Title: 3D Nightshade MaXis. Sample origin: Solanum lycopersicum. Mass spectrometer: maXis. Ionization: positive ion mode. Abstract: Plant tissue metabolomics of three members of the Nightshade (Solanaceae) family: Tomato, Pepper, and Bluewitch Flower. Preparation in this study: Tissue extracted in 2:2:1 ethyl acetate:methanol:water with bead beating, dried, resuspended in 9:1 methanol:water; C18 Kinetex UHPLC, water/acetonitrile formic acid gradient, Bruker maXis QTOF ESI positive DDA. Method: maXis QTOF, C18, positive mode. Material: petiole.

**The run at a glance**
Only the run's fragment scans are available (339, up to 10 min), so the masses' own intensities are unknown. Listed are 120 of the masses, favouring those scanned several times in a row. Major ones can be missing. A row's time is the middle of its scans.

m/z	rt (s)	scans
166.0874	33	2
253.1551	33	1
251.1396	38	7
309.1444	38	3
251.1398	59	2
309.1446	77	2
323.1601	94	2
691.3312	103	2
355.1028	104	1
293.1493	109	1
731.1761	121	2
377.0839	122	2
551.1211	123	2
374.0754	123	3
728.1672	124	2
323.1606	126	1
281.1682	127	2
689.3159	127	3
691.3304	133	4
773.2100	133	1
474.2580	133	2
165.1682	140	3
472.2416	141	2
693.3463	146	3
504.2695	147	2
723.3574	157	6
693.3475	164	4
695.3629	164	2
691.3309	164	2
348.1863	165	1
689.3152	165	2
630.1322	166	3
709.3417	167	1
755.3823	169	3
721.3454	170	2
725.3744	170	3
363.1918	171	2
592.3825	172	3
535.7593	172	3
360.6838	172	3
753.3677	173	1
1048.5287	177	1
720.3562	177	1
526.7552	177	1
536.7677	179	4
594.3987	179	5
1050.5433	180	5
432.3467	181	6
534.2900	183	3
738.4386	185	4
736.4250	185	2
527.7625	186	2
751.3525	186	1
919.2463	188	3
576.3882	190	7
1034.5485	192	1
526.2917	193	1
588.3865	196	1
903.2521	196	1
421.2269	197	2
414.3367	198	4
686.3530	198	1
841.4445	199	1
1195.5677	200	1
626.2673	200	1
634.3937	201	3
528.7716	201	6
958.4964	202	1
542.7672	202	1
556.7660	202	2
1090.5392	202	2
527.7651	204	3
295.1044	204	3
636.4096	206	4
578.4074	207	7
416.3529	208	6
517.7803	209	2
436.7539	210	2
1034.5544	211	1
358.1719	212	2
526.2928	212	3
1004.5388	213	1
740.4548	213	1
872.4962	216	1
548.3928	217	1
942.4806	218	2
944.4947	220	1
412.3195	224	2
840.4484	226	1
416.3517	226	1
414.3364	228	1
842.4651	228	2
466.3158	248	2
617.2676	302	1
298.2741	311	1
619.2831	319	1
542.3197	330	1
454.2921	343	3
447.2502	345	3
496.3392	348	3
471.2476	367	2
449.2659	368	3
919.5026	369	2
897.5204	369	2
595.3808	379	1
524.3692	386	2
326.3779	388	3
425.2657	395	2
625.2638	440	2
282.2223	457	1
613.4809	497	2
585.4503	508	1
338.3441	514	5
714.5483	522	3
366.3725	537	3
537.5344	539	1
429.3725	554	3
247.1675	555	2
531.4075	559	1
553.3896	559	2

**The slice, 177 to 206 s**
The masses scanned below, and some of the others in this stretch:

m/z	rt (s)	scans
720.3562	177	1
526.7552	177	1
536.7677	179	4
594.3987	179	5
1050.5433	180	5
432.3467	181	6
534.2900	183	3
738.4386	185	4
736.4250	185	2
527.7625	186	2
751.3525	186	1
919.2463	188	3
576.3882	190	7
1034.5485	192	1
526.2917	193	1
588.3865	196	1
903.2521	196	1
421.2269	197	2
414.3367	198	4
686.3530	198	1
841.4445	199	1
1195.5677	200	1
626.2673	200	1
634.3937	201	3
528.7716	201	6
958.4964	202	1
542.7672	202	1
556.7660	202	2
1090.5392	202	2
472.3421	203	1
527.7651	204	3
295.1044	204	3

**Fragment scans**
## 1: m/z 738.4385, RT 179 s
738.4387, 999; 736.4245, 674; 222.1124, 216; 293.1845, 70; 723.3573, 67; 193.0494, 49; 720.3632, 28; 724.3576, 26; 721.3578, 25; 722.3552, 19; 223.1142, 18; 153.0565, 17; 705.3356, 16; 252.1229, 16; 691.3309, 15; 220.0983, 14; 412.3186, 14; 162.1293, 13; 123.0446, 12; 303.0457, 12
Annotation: Tentative formulas, best first: C39H64NO12+, score 0.10.

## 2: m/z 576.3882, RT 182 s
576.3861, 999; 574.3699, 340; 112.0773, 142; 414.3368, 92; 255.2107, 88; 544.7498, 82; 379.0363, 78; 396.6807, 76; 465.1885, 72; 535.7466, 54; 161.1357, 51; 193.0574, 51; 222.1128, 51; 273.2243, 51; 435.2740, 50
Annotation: Ion formula C33H54NO7+; adduct and structure open. Another ion of the same compound would help confirm this.

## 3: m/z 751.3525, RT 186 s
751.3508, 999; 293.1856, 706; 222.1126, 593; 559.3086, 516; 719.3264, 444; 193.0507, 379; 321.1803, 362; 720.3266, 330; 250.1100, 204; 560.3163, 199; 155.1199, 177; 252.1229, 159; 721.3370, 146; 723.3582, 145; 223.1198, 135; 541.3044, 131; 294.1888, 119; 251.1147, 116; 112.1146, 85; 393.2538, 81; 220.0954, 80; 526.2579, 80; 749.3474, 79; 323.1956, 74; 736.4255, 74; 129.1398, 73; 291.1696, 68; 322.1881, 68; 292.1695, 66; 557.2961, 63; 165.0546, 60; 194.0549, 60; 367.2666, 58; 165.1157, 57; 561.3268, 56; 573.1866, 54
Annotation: Precursor loses CO to 723.3582, CH4O to 719.3264. Small ions: 129.1398 C7H17N2+.

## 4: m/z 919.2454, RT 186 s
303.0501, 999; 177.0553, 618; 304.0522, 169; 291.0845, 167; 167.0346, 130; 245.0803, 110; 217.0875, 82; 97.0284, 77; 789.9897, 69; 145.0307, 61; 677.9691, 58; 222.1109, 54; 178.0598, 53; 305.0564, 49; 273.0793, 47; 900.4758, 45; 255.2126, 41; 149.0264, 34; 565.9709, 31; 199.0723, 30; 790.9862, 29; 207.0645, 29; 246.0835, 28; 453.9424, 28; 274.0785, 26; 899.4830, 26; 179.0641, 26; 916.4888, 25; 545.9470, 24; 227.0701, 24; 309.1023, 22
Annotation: Ion formula C42H47O23+; adduct and structure open. (p = 1.00). Class: Flavonoids.
Peak formulas, by exact mass: 97.0284 C5H5O2+; 167.0346 C8H7O4+; 177.0553 C10H9O3+; 217.0875 C13H13O3+; 245.0803 C14H13O4+; 255.2126 C19H27+; 273.0793 C8H17O10+; 291.0845 C15H15O6+; 303.0501 C15H11O7+

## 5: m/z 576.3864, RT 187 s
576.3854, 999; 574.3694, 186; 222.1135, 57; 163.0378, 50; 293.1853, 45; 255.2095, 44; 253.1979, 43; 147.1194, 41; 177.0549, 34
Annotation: Tentative composition C33H54NO7+. A better scan would help confirm this.

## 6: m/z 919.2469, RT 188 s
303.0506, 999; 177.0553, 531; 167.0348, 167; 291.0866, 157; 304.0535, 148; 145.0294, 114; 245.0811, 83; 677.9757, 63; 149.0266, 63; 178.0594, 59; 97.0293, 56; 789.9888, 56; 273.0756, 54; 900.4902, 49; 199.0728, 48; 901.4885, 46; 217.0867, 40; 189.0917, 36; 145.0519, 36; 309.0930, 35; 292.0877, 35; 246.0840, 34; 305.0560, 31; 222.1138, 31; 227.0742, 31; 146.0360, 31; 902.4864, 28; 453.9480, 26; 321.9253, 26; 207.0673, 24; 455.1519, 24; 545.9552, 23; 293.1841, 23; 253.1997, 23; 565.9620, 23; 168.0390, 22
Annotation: Ion formula C42H47O23+; adduct and structure open. (p = 1.00). Class: Flavonoids.
Peak formulas, by exact mass: 97.0293 C5H5O2+; 145.0294 C9H5O2+; 167.0348 C8H7O4+; 177.0553 C10H9O3+; 217.0867 C13H13O3+; 245.0811 C14H13O4+; 273.0756 C15H13O5+; 291.0866 C15H15O6+; 303.0506 C15H11O7+

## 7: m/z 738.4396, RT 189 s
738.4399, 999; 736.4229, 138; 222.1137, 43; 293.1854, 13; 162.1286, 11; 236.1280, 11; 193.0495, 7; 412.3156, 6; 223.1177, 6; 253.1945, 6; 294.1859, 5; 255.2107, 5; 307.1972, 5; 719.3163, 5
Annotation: Tentative composition C39H64NO12+. A better scan would help confirm this.

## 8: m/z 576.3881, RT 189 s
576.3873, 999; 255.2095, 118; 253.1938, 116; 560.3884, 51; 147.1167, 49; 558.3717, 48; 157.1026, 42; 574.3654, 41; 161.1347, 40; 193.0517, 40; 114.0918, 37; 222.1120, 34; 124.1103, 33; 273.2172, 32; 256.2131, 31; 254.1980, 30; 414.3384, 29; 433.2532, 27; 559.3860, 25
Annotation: Likely formula C33H53NO7 ([M+H]+, ion C33H54NO7+). (p = 0.73). Class: Steroids and steroid derivatives.
Peak formulas, by exact mass: 114.0918 C6H12NO+; 147.1167 C11H15+; 222.1120 C12H16NO3+; 253.1938 C19H25+; 255.2095 C19H27+; 414.3384 C27H44NO2+; 576.3873 C33H54NO7+ precursor
Possible structures (probability): 3beta-{O-glucopyranosyloxy}-22alphaN-spirosol-5-ene, CC1CCC2(NC1)OC1CC3C4CC=C5CC(OC6OC(CO)C(O)C(O)C6O)CCC5(C)C4CCC3(C)C1C2C as [M+H]+ (0.28); CC1CCC2(OC1)OC1CC3C4CC=C5CC(OC6OC7COC(C7O)C6O)CCC5(C)C4CCC3(C)C1C2C as [M+NH4]+ (0.05); none of these (0.67)

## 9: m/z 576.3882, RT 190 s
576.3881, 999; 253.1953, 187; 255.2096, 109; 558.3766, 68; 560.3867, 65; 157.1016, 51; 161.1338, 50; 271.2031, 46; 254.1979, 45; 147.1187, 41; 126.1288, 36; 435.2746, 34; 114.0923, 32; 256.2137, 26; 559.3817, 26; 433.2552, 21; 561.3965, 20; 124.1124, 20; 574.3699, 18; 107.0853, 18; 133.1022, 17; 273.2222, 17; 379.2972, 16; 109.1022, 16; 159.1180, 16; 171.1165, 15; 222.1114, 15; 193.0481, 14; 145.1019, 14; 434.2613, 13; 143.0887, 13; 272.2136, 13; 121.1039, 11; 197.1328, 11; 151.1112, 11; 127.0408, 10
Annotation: [M+H]+ of C33H53NO7; a weak lead is 3beta-{O-glucopyranosyloxy}-22alphaN-spirosol-5-ene, CC1CCC2(NC1)OC1CC3C4CC=C5CC(OC6OC(CO)C(O)C(O)C6O)CCC5(C)C4CCC3(C)C1C2C or something close to it. (p = 0.57). Class: Steroids and steroid derivatives.
Peak formulas, by exact mass: 107.0853 C8H11+; 109.1022 C8H13+; 114.0923 C6H12NO+; 124.1124 C8H14N+; 126.1288 C8H16N+; 133.1022 C10H13+; 145.1019 C11H13+; 151.1112 C10H15O+; 157.1016 C12H13+; 159.1180 C12H15+; 171.1165 C13H15+; 193.0481 C10H9O4+; 197.1328 C15H17+; 222.1114 C12H16NO3+; 253.1953 C19H25+; 255.2096 C19H27+; 273.2222 C19H29O+; 379.2972 C27H39O+; 433.2552 C25H37O6+; 435.2746 C25H39O6+; 558.3766 C33H52NO6+ (H2O lost); 576.3881 C33H54NO7+ precursor

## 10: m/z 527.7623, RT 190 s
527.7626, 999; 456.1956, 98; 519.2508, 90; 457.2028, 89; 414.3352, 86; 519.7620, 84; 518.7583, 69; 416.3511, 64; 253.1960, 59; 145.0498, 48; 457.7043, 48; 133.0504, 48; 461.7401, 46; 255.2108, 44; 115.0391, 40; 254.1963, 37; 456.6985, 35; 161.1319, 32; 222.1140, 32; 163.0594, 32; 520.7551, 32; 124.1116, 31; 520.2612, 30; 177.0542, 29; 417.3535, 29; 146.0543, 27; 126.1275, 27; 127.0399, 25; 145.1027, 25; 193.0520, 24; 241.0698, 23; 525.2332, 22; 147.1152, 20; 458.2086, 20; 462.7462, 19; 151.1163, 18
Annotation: Small ions: 126.1275 C8H16N+, 124.1116 C8H14N+, 115.0391 C5H7O3+.

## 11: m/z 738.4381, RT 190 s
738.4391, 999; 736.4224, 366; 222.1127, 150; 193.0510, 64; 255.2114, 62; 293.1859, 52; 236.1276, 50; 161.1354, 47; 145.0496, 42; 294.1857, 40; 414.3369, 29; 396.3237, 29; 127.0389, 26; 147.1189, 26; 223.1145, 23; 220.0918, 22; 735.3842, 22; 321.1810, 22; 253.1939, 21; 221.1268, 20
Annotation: Tentative composition C39H64NO12+. A better scan would help confirm this.

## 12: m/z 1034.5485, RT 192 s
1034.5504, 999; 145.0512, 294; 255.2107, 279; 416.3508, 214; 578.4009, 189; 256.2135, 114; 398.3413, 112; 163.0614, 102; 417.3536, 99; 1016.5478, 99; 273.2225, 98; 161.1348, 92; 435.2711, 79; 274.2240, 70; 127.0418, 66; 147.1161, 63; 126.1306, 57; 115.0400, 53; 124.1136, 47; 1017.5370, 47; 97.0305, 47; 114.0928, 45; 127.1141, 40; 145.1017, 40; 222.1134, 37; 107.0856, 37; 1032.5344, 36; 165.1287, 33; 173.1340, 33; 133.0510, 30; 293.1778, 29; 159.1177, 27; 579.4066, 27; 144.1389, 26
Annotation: Formula C50H83NO21, ion [M+H]+. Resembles Tomatine (CC1CCC2(NC1)OC1CC3C4CCC5CC(OC6OC(CO)C(OC7OC(CO)C(O)C(OC8OCC(O)C(O)C8O)C7OC7OC(CO)C(O)C(O)C7O)C(O)C6O)CCC5(C)C4CCC3(C)C1C2C) but not peak for peak; possibly an isomer. Class: Lipids and lipid-like molecules > Steroids and steroid derivatives.
Peak formulas, by exact mass: 107.0856 C8H11+; 115.0400 C5H7O3+; 145.1017 C11H13+; 147.1161 C11H15+; 159.1177 C12H15+; 255.2107 C19H27+; 273.2225 C19H29O+; 398.3413 C27H44NO+; 416.3508 C27H46NO2+; 1034.5504 C50H84NO21+ precursor

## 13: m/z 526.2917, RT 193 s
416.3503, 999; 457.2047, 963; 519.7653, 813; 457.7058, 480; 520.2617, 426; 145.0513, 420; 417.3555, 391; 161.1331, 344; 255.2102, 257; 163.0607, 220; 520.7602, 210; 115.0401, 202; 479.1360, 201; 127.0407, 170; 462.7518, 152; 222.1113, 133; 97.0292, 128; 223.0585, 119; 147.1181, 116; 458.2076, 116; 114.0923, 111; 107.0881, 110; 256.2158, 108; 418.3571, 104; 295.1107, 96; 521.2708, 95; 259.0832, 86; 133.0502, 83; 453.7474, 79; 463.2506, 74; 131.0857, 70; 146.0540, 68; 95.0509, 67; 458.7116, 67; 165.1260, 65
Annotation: Small ions: 161.1331 C12H17+, 131.0857 C10H11+, 114.0923 C6H12NO+, 97.0292 C5H5O2+.

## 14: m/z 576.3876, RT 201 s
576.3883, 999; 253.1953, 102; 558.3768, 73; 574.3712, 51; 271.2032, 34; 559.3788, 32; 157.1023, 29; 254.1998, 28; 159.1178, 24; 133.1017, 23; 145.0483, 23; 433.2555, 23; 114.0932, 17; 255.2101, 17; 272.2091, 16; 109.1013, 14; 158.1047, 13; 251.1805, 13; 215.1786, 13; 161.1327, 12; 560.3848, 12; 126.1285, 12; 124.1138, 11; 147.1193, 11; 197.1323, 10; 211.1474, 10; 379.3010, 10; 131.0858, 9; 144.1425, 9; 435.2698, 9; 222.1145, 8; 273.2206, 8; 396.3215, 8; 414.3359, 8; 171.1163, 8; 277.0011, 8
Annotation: [M+H]+ of C33H53NO7; a weak lead is 3beta-{O-glucopyranosyloxy}-22alphaN-spirosol-5-ene, CC1CCC2(NC1)OC1CC3C4CC=C5CC(OC6OC(CO)C(O)C(O)C6O)CCC5(C)C4CCC3(C)C1C2C or something close to it. (p = 0.53). Class: Steroids and steroid derivatives.
Peak formulas, by exact mass: 109.1013 C8H13+; 126.1285 C8H16N+; 131.0858 C10H11+; 133.1017 C10H13+; 145.0483 C6H9O4+; 157.1023 C12H13+; 159.1178 C12H15+; 161.1327 C12H17+; 171.1163 C13H15+; 197.1323 C15H17+; 211.1474 C16H19+; 215.1786 C16H23+; 251.1805 C19H23+; 253.1953 C19H25+; 255.2101 C19H27+; 273.2206 C19H29O+; 379.3010 C27H39O+; 414.3359 C27H44NO2+; 433.2555 C25H37O6+; 558.3768 C33H52NO6+ (H2O lost); 576.3883 C33H54NO7+ precursor

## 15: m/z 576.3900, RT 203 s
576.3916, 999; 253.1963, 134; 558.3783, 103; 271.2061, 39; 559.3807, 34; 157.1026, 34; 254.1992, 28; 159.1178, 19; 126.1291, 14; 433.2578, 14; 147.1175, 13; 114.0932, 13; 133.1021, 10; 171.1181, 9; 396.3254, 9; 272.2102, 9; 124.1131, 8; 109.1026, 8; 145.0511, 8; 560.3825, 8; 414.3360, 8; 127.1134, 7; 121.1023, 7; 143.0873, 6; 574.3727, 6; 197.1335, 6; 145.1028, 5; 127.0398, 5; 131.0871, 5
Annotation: [M+H]+ of C33H53NO7; a weak lead is 3beta-{O-glucopyranosyloxy}-22alphaN-spirosol-5-ene, CC1CCC2(NC1)OC1CC3C4CC=C5CC(OC6OC(CO)C(O)C(O)C6O)CCC5(C)C4CCC3(C)C1C2C or something close to it. (p = 0.57). Class: Steroids and steroid derivatives.
Peak formulas, by exact mass: 121.1023 C9H13+; 124.1131 C8H14N+; 133.1021 C10H13+; 147.1175 C11H15+; 159.1178 C12H15+; 171.1181 C13H15+; 197.1335 C15H17+; 253.1963 C19H25+; 271.2061 C19H27O+; 396.3254 C27H42NO+; 414.3360 C27H44NO2+; 433.2578 C25H37O6+; 558.3783 C33H52NO6+ (H2O lost); 576.3916 C33H54NO7+ precursor

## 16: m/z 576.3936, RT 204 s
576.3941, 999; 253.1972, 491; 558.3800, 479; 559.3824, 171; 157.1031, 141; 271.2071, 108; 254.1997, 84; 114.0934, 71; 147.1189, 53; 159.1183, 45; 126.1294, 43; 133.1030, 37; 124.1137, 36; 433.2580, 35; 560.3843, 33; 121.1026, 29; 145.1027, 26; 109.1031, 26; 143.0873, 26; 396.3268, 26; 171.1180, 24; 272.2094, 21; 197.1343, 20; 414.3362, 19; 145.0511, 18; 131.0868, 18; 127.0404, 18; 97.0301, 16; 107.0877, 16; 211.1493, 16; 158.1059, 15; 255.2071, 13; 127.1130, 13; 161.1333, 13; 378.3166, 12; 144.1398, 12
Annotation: Tentative composition C33H54NO7+.

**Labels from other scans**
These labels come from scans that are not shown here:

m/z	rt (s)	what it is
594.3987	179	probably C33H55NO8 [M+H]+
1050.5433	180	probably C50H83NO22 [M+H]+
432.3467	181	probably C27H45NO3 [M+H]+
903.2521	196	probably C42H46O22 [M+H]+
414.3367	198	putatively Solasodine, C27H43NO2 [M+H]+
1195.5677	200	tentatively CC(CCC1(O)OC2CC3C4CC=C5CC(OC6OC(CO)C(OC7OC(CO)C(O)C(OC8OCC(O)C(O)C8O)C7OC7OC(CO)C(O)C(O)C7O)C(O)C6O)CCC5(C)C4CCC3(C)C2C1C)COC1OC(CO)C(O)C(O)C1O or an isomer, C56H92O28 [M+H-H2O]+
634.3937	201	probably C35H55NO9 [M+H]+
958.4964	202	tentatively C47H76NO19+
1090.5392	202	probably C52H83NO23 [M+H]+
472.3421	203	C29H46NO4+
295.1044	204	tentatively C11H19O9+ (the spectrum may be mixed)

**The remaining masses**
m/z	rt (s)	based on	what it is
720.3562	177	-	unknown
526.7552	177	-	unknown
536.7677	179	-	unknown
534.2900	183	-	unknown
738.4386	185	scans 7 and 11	tentatively C39H64NO12+
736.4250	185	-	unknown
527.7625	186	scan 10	unknown
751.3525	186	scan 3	unknown
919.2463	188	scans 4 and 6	C42H47O23+
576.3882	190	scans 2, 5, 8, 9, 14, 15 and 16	tentatively 3beta-{O-glucopyranosyloxy}-22alphaN-spirosol-5-ene or an isomer, C33H53NO7 [M+H]+
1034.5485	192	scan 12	tentatively Tomatine or an isomer, C50H83NO21 [M+H]+
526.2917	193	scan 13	unknown
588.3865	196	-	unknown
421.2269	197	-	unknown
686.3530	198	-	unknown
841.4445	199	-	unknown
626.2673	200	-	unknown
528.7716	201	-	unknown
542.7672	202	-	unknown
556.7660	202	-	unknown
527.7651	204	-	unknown